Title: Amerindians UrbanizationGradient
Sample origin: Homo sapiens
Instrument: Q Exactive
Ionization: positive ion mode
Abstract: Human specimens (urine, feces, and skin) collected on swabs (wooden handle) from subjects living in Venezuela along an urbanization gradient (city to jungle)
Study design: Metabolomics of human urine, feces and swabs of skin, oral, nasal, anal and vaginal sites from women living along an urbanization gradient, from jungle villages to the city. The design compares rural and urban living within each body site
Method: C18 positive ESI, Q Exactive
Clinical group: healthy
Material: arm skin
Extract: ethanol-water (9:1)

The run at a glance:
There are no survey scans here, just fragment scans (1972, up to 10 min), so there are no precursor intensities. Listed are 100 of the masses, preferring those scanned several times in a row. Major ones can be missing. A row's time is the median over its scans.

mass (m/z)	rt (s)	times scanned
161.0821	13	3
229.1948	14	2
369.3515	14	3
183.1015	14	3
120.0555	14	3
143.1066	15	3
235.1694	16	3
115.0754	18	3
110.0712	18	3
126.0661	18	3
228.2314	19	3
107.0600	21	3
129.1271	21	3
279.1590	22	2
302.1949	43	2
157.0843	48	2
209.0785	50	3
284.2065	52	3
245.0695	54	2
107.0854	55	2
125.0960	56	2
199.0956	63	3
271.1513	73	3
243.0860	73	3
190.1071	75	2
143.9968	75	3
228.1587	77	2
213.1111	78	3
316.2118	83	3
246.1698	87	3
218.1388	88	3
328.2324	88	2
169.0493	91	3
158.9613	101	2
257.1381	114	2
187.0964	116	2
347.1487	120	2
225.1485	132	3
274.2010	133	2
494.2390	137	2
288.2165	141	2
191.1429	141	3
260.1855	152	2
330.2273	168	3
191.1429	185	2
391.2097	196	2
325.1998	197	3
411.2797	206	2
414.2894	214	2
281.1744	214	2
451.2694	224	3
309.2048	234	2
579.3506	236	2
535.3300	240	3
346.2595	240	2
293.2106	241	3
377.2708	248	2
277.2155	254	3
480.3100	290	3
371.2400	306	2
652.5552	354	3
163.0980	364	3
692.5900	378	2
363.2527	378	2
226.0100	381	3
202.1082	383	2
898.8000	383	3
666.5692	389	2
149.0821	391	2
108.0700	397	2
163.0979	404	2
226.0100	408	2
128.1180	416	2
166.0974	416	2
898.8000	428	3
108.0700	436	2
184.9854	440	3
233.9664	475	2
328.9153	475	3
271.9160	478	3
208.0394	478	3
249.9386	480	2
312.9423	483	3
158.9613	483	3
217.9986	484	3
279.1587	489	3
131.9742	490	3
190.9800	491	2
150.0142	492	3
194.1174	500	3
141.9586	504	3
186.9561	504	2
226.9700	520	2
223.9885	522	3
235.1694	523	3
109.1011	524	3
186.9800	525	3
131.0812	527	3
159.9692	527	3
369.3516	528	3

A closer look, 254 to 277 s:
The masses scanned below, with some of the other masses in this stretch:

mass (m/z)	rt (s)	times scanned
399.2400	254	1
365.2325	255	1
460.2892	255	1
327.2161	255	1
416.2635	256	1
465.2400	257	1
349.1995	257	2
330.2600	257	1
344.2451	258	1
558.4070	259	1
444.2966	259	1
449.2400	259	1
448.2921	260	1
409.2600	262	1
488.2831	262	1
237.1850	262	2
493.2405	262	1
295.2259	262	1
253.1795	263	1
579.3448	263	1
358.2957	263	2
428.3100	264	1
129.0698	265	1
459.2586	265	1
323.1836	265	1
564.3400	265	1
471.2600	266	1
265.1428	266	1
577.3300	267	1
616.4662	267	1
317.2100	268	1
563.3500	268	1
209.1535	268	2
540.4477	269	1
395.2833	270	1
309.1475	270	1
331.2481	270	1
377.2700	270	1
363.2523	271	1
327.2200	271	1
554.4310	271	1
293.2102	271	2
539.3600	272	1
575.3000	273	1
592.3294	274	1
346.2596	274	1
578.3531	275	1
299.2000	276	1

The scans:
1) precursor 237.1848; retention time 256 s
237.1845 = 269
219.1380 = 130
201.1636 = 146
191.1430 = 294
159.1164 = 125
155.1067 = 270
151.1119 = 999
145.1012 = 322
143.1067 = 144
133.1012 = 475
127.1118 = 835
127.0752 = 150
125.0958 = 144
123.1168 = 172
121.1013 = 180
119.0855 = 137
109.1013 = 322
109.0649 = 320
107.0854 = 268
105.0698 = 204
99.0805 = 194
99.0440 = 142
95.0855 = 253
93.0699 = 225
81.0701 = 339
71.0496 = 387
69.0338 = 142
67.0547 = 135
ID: The ion is C15H25O2+. Estimated probability 1.00.
Peak assignments:
237.1845 C15H25O2+ precursor
201.1636 C15H21+
191.1430 C13H19O+
159.1164 C12H15+
155.1067 C9H15O2+
151.1119 C10H15O+
143.1067 C8H15O2+
127.1118 C8H15O+
127.0752 C7H11O2+
123.1168 C9H15+
119.0855 C9H11+
109.1013 C8H13+
109.0649 C7H9O+
107.0854 C8H11+
105.0698 C8H9+
99.0805 C6H11O+
99.0440 C5H7O2+
95.0855 C7H11+
93.0699 C7H9+
81.0701 C6H9+
71.0496 C4H7O+
69.0338 C4H5O+
67.0547 C5H7+

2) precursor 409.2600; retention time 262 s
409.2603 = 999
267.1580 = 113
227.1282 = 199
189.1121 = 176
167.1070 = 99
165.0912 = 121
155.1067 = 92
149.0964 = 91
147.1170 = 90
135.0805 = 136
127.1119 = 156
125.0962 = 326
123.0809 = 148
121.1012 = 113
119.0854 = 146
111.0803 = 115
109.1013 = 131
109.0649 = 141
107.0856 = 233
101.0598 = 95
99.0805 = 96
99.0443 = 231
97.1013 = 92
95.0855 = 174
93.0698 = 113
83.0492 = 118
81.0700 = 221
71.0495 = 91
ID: Tentative formulas, best first: C23H37O6+ 0.66; C24H33N4O2+ 0.29. Top candidate: [M+H]+ of C23H36O6. Under C23H37O6+: peaks explained: 267.1580 C15H23O4+, 227.1282 C12H19O4+, 189.1121 C9H17O4+, 167.1070 C10H15O2+, 165.0912 C10H13O2+, 155.1067 C9H15O2+, 149.0964 C10H13O+, 147.1170 C11H15+, 135.0805 C9H11O+, 127.1119 C8H15O+, 119.0854 C9H11+, 111.0803 C7H11O+, 109.1013 C8H13+, 109.0649 C7H9O+, 107.0856 C8H11+, 101.0598 C5H9O2+, 99.0805 C6H11O+, 99.0443 C5H7O2+, 97.1013 C7H13+, 95.0855 C7H11+, 93.0698 C7H9+, 83.0492 C5H7O+, 81.0700 C6H9+, 71.0495 C4H7O+. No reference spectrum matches. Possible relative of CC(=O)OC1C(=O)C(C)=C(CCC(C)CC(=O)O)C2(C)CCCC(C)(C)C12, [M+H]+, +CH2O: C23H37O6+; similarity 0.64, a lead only.

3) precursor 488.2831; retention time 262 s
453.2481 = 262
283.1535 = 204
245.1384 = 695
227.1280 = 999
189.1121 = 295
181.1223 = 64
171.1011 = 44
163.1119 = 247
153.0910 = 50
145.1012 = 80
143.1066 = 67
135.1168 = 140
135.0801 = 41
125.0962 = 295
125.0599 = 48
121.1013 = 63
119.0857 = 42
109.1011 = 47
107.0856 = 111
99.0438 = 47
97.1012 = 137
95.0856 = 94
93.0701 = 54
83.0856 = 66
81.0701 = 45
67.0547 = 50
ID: Ion formula probably C24H42NO9+. This ion alone may not settle the call. Estimated probability 0.73.
Peak assignments:
453.2481 C24H37O8+
283.1535 C15H23O5+
245.1384 C12H21O5+
227.1280 C12H19O4+
189.1121 C9H17O4+
181.1223 C11H17O2+
171.1011 C9H15O3+
163.1119 C11H15O+
153.0910 C9H13O2+
145.1012 C11H13+
143.1066 C8H15O2+
135.1168 C10H15+
135.0801 C9H11O+
125.0599 C7H9O2+
119.0857 C9H11+
109.1011 C8H13+
107.0856 C8H11+
99.0438 C5H7O2+
97.1012 C7H13+
95.0856 C7H11+
93.0701 C7H9+
83.0856 C6H11+
81.0701 C6H9+
67.0547 C5H7+

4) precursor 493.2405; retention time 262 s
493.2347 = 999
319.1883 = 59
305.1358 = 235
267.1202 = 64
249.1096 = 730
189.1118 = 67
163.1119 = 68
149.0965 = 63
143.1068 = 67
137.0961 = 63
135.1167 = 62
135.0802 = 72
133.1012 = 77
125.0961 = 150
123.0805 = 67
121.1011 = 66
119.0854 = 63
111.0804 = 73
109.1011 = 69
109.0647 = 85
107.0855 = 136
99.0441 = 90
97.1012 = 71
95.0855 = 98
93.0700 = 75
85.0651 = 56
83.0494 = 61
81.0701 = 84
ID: By mass alone: 149.0965 C10H13O+, 135.1167 C10H15+, 119.0854 C9H11+, 109.1011 C8H13+, 107.0855 C8H11+, 97.1012 C7H13+, 95.0855 C7H11+, 93.0700 C7H9+, 85.0651 C5H9O+, 81.0701 C6H9+. Tentative formulas, best first: C24H38NaO9+ 0.15. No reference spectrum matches.

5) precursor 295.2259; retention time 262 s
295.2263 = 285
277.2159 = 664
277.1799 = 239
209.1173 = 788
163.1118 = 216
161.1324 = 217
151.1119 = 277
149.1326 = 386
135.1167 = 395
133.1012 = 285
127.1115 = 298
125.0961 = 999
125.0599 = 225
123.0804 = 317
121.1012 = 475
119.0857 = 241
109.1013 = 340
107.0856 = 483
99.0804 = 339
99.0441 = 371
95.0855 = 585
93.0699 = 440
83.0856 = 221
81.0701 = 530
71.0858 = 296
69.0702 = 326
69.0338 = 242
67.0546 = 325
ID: The ion is C18H31O3+. Estimated probability 1.00.
Peak assignments:
295.2263 C18H31O3+ precursor
277.2159 C18H29O2+
209.1173 C12H17O3+
163.1118 C11H15O+
161.1324 C12H17+
151.1119 C10H15O+
149.1326 C11H17+
135.1167 C10H15+
127.1115 C8H15O+
125.0599 C7H9O2+
119.0857 C9H11+
109.1013 C8H13+
107.0856 C8H11+
99.0804 C6H11O+
99.0441 C5H7O2+
95.0855 C7H11+
93.0699 C7H9+
83.0856 C6H11+
81.0701 C6H9+
71.0858 C5H11+
69.0702 C5H9+
69.0338 C4H5O+
67.0546 C5H7+

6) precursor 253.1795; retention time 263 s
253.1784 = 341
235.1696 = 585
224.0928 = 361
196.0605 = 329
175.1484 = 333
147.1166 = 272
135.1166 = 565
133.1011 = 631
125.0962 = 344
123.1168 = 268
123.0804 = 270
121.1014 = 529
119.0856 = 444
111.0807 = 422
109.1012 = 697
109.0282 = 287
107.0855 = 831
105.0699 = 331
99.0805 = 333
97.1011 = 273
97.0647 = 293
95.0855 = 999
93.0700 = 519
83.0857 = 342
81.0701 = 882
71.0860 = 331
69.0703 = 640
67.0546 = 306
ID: C15H25O3+; most likely C15H24O3 as [M+H]+. No structure assigned. Estimated probability 0.77.
Peak assignments:
253.1784 C15H25O3+ precursor
235.1696 C15H23O2+
175.1484 C13H19+
147.1166 C11H15+
135.1166 C10H15+
123.1168 C9H15+
119.0856 C9H11+
111.0807 C7H11O+
109.1012 C8H13+
109.0282 C6H5O2+
107.0855 C8H11+
105.0699 C8H9+
99.0805 C6H11O+
97.1011 C7H13+
97.0647 C6H9O+
95.0855 C7H11+
93.0700 C7H9+
83.0857 C6H11+
81.0701 C6H9+
71.0860 C5H11+
69.0703 C5H9+
67.0546 C5H7+

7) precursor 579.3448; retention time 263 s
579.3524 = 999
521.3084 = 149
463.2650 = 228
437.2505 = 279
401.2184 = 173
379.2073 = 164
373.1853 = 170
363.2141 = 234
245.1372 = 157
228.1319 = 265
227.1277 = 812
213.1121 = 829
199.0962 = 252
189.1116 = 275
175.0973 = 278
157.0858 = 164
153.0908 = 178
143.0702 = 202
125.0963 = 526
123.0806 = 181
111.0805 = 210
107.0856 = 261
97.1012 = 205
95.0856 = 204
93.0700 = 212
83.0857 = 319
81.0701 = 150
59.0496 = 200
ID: By mass alone: 107.0856 C8H11+, 97.1012 C7H13+, 95.0856 C7H11+, 93.0700 C7H9+, 83.0857 C6H11+, 81.0701 C6H9+, 59.0496 C3H7O+. No formula scored well. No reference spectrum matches.

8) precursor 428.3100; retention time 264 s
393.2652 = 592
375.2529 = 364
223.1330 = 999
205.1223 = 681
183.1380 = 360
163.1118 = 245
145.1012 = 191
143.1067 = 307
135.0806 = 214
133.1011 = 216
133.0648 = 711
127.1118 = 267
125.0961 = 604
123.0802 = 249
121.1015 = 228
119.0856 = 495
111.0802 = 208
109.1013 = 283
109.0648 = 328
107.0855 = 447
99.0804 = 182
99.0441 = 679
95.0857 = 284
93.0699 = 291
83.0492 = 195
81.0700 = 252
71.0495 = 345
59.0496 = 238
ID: By mass alone: 145.1012 C11H13+, 119.0856 C9H11+, 109.1013 C8H13+, 107.0855 C8H11+, 95.0857 C7H11+, 93.0699 C7H9+, 81.0700 C6H9+, 71.0495 C4H7O+, 59.0496 C3H7O+. No formula scored well. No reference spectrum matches.

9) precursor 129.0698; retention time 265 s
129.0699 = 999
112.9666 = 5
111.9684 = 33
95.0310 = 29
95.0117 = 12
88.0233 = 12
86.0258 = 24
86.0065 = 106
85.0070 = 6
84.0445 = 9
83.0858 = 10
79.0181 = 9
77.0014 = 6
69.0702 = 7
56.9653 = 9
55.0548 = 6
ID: Ion formula probably C10H9+.

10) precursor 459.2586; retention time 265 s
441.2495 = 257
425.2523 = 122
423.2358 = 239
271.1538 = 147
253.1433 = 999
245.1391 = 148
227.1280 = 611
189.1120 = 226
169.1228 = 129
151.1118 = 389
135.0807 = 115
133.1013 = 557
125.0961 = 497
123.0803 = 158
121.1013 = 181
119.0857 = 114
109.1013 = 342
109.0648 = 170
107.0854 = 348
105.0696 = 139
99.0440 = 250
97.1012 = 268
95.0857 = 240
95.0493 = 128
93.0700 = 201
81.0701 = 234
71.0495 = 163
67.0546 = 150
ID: The ion is C23H39O9+. Estimated probability 0.96.
Peak assignments:
441.2495 C23H37O8+
423.2358 C23H35O7+
271.1538 C14H23O5+
253.1433 C14H21O4+
245.1391 C12H21O5+
227.1280 C12H19O4+
189.1120 C9H17O4+
169.1228 C10H17O2+
151.1118 C10H15O+
135.0807 C9H11O+
119.0857 C9H11+
109.1013 C8H13+
109.0648 C7H9O+
107.0854 C8H11+
105.0696 C8H9+
99.0440 C5H7O2+
97.1012 C7H13+
95.0857 C7H11+
95.0493 C6H7O+
93.0700 C7H9+
81.0701 C6H9+
71.0495 C4H7O+
67.0546 C5H7+

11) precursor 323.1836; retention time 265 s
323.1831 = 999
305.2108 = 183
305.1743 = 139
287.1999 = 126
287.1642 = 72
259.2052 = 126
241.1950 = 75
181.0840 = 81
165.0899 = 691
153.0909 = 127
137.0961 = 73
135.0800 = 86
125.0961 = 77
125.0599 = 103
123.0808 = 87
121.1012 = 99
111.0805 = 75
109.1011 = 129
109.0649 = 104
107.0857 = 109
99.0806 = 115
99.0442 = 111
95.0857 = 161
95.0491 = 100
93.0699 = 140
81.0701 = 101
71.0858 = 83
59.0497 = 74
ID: Ion formula probably C18H27O5+. This ion alone may not settle the call. Estimated probability 0.81.
Peak assignments:
323.1831 C18H27O5+ precursor
305.1743 C18H25O4+
287.1642 C18H23O3+
153.0909 C9H13O2+
137.0961 C9H13O+
135.0800 C9H11O+
125.0599 C7H9O2+
111.0805 C7H11O+
109.1011 C8H13+
109.0649 C7H9O+
107.0857 C8H11+
99.0806 C6H11O+
99.0442 C5H7O2+
95.0857 C7H11+
95.0491 C6H7O+
93.0699 C7H9+
81.0701 C6H9+
71.0858 C5H11+
59.0497 C3H7O+

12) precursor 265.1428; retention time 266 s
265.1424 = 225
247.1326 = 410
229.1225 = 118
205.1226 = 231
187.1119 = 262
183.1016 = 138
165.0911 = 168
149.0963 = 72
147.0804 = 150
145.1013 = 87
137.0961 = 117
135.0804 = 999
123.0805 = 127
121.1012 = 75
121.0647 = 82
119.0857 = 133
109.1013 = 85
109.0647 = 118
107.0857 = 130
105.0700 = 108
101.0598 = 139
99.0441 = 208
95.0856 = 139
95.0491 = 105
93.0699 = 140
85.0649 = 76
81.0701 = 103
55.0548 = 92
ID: The ion is C15H21O4+. Estimated probability 1.00.
Peak assignments:
265.1424 C15H21O4+ precursor
247.1326 C15H19O3+
229.1225 C15H17O2+
205.1226 C13H17O2+
187.1119 C13H15O+
183.1016 C10H15O3+
165.0911 C10H13O2+
149.0963 C10H13O+
147.0804 C10H11O+
145.1013 C11H13+
137.0961 C9H13O+
135.0804 C9H11O+
121.0647 C8H9O+
119.0857 C9H11+
109.1013 C8H13+
109.0647 C7H9O+
107.0857 C8H11+
105.0700 C8H9+
101.0598 C5H9O2+
99.0441 C5H7O2+
95.0856 C7H11+
95.0491 C6H7O+
93.0699 C7H9+
85.0649 C5H9O+
81.0701 C6H9+
55.0548 C4H7+

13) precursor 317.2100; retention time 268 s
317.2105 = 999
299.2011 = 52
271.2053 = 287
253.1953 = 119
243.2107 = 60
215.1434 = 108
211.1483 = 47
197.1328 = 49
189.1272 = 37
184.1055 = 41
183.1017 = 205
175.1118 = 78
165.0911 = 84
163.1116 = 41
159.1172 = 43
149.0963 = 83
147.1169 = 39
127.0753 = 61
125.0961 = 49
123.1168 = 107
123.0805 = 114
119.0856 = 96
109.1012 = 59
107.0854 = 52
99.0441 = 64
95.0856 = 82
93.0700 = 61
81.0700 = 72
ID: C20H29O3+; most likely C20H28O3 as [M+H]+. No structure assigned. Estimated probability 0.94. Likely class: Prenol lipids.
Peak assignments:
317.2105 C20H29O3+ precursor
299.2011 C20H27O2+
271.2053 C19H27O+
253.1953 C19H25+
243.2107 C18H27+
215.1434 C15H19O+
211.1483 C16H19+
197.1328 C15H17+
189.1272 C13H17O+
183.1017 C10H15O3+
175.1118 C12H15O+
165.0911 C10H13O2+
163.1116 C11H15O+
159.1172 C12H15+
149.0963 C10H13O+
147.1169 C11H15+
127.0753 C7H11O2+
123.1168 C9H15+
119.0856 C9H11+
109.1012 C8H13+
107.0854 C8H11+
99.0441 C5H7O2+
95.0856 C7H11+
93.0700 C7H9+
81.0700 C6H9+
Candidates for C20H28O3 [M+H]+, with the chance of each:
C=CC1(C)C=C2C(=O)CC3C(C)(C(=O)O)CCCC3(C)C2CC1 0.10
C=C1C(=O)C23CCC4C(C)(C(=O)O)CCCC4(C)C2CCC1C3 0.03
CC(C)C1=CCC2C(=CCC3C(C)(C(=O)O)CCCC23C)C1=O 0.03
none of these 0.84

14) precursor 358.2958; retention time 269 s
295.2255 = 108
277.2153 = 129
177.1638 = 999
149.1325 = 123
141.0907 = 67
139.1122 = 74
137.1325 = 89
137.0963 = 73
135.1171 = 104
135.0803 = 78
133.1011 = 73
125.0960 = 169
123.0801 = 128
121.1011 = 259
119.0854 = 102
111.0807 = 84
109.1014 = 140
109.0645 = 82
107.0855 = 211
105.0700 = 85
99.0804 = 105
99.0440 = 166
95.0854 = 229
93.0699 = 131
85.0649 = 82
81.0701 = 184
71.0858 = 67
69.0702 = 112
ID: C20H40NO4+; most likely C20H36O4 as [M+NH4]+. No structure assigned. Estimated probability 0.76.
Peak assignments:
295.2255 C18H31O3+
277.2153 C18H29O2+
177.1638 C13H21+
149.1325 C11H17+
141.0907 C8H13O2+
139.1122 C9H15O+
137.1325 C10H17+
137.0963 C9H13O+
135.1171 C10H15+
135.0803 C9H11O+
119.0854 C9H11+
111.0807 C7H11O+
109.1014 C8H13+
109.0645 C7H9O+
107.0855 C8H11+
105.0700 C8H9+
99.0804 C6H11O+
99.0440 C5H7O2+
95.0854 C7H11+
93.0699 C7H9+
85.0649 C5H9O+
81.0701 C6H9+
71.0858 C5H11+
69.0702 C5H9+

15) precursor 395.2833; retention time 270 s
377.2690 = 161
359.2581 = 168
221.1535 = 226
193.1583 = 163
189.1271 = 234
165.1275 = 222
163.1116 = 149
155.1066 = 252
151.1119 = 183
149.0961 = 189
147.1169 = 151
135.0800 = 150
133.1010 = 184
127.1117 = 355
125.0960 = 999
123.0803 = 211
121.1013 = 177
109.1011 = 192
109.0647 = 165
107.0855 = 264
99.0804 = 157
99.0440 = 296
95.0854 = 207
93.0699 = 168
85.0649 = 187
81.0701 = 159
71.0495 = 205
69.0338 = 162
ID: By mass alone: 147.1169 C11H15+, 109.1011 C8H13+, 107.0855 C8H11+, 95.0854 C7H11+, 93.0699 C7H9+, 81.0701 C6H9+, 71.0495 C4H7O+. No formula scored well. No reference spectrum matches.

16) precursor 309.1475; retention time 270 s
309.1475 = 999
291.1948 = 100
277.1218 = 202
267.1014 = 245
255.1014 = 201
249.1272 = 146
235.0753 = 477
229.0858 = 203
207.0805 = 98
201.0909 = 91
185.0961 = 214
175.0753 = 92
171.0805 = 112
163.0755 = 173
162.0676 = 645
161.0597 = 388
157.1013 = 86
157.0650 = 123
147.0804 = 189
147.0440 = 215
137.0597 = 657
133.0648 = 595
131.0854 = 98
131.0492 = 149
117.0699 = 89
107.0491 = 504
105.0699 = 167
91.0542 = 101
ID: The ion is C20H21O3+. Estimated probability 0.98.
Peak assignments:
309.1475 C20H21O3+ precursor
277.1218 C19H17O2+
267.1014 C17H15O3+
255.1014 C16H15O3+
249.1272 C18H17O+
235.0753 C16H11O2+
229.0858 C14H13O3+
207.0805 C15H11O+
201.0909 C13H13O2+
185.0961 C13H13O+
175.0753 C11H11O2+
171.0805 C12H11O+
163.0755 C10H11O2+
162.0676 C10H10O2+•
161.0597 C10H9O2+
157.1013 C12H13+
157.0650 C11H9O+
147.0804 C10H11O+
147.0440 C9H7O2+
137.0597 C8H9O2+
133.0648 C9H9O+
131.0854 C10H11+
131.0492 C9H7O+
117.0699 C9H9+
107.0491 C7H7O+
105.0699 C8H9+
91.0542 C7H7+

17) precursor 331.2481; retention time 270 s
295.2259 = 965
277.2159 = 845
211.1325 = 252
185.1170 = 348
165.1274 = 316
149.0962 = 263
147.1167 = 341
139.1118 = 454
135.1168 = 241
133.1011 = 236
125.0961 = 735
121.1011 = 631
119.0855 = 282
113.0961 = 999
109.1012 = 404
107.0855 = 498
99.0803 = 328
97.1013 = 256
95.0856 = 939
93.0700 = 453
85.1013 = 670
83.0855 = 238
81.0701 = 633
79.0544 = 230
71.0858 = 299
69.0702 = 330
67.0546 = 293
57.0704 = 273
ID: C18H35O5+; most likely C18H34O5 as [M+H]+. No structure assigned. Estimated probability 0.94.
Peak assignments:
295.2259 C18H31O3+
277.2159 C18H29O2+
185.1170 C10H17O3+
165.1274 C11H17O+
149.0962 C10H13O+
147.1167 C11H15+
139.1118 C9H15O+
135.1168 C10H15+
119.0855 C9H11+
113.0961 C7H13O+
109.1012 C8H13+
107.0855 C8H11+
99.0803 C6H11O+
97.1013 C7H13+
95.0856 C7H11+
93.0700 C7H9+
85.1013 C6H13+
83.0855 C6H11+
81.0701 C6H9+
79.0544 C6H7+
71.0858 C5H11+
69.0702 C5H9+
67.0546 C5H7+
57.0704 C4H9+

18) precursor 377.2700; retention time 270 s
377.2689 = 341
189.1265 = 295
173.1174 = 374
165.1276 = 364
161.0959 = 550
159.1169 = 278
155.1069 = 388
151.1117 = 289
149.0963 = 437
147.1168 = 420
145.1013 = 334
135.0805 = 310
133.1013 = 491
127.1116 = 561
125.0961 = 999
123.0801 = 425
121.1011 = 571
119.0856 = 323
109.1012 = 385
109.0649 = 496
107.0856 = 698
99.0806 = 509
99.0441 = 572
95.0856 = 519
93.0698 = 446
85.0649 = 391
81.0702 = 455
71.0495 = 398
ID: The ion is C23H37O4+. This scan alone may not settle the call. Estimated probability 0.96.
Peak assignments:
377.2689 C23H37O4+ precursor
189.1265 C13H17O+
173.1174 C9H17O3+
165.1276 C11H17O+
161.0959 C11H13O+
159.1169 C12H15+
155.1069 C9H15O2+
151.1117 C10H15O+
149.0963 C10H13O+
147.1168 C11H15+
145.1013 C11H13+
135.0805 C9H11O+
127.1116 C8H15O+
119.0856 C9H11+
109.1012 C8H13+
109.0649 C7H9O+
107.0856 C8H11+
99.0806 C6H11O+
99.0441 C5H7O2+
95.0856 C7H11+
93.0698 C7H9+
85.0649 C5H9O+
81.0702 C6H9+
71.0495 C4H7O+

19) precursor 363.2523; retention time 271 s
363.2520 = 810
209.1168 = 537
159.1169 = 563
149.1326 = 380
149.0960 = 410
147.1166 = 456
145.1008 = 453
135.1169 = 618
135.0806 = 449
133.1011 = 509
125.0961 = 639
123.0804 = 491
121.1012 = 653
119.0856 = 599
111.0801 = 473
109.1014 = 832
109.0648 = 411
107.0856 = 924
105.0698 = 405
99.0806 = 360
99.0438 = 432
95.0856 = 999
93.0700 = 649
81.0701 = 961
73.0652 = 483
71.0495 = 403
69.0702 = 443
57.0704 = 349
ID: The ion is C22H35O4+. Estimated probability 0.99.
Peak assignments:
363.2520 C22H35O4+ precursor
209.1168 C12H17O3+
159.1169 C12H15+
149.1326 C11H17+
149.0960 C10H13O+
147.1166 C11H15+
145.1008 C11H13+
135.1169 C10H15+
135.0806 C9H11O+
119.0856 C9H11+
111.0801 C7H11O+
109.1014 C8H13+
109.0648 C7H9O+
107.0856 C8H11+
105.0698 C8H9+
99.0806 C6H11O+
99.0438 C5H7O2+
95.0856 C7H11+
93.0700 C7H9+
81.0701 C6H9+
73.0652 C4H9O+
71.0495 C4H7O+
69.0702 C5H9+
57.0704 C4H9+

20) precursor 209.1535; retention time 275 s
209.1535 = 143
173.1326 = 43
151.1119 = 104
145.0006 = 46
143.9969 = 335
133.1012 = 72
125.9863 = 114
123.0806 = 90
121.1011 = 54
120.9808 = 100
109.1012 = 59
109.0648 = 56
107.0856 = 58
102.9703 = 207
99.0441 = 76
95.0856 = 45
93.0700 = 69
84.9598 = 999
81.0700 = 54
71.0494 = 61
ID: C13H21O2+; most likely C13H20O2 as [M+H]+. No structure assigned. Some main peaks are unassigned, so the spectrum may be mixed.

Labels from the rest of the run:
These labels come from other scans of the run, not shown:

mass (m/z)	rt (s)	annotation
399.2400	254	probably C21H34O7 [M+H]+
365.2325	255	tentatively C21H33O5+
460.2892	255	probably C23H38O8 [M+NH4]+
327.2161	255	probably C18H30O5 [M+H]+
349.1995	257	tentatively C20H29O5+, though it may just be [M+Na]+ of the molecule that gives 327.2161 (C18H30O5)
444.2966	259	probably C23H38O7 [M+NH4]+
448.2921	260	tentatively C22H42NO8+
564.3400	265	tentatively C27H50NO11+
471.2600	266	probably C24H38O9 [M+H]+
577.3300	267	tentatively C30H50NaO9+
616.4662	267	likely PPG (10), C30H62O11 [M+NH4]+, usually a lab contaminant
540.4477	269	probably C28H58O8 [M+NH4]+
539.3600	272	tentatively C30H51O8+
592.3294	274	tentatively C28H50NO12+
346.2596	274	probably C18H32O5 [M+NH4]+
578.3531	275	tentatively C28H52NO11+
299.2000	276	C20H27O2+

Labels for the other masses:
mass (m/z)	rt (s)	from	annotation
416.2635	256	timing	probably [M+NH4]+ of the molecule that gives 399.2400 (C21H34O7)
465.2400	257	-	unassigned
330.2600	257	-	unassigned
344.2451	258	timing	probably [M+NH4]+ of the molecule that gives 327.2161 (C18H30O5)
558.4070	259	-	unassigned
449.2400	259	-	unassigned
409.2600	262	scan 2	unassigned
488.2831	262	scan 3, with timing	probably [M+NH4]+ of the molecule that gives 471.2600 (C24H38O9)
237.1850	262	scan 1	C15H25O2+
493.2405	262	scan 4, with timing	probably [M+Na]+ of the molecule that gives 471.2600 (C24H38O9)
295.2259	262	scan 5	C18H31O3+
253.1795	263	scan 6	probably C15H24O3 [M+H]+
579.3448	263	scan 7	unassigned
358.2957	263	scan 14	probably C20H36O4 [M+NH4]+
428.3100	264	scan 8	unassigned
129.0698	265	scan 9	tentatively C10H9+
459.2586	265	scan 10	C23H39O9+
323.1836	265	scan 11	tentatively C18H27O5+
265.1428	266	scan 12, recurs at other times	C15H21O4+ (perhaps background, or a peak's tail)
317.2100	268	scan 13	probably C20H28O3 [M+H]+
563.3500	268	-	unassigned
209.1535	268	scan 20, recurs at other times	probably C13H20O2 [M+H]+ (the spectrum may be mixed) (perhaps background, or a peak's tail)
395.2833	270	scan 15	unassigned
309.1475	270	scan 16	C20H21O3+
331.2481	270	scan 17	probably C18H34O5 [M+H]+
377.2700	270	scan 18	probably C23H37O4+
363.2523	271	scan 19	C22H35O4+
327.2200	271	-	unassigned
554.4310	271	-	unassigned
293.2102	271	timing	probably [M+H-2H2O]+ of the molecule that gives 346.2596 (C18H32O5)
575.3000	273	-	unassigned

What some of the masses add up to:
- At 254 s, 2 masses probably come from one molecule, C21H34O7: 399.2400 [M+H]+ and 416.2635 [M+NH4]+.
- At 255 s, 2 masses probably come from one molecule, C18H30O5: 327.2161 [M+H]+ and 344.2451 [M+NH4]+.
- At 266 s, 3 masses probably come from one molecule, C24H38O9: 471.2600 [M+H]+, 493.2405 [M+Na]+ and 488.2831 [M+NH4]+.
- At 274 s, 2 masses probably come from one molecule, C18H32O5: 346.2596 [M+NH4]+ and 293.2102 [M+H-2H2O]+.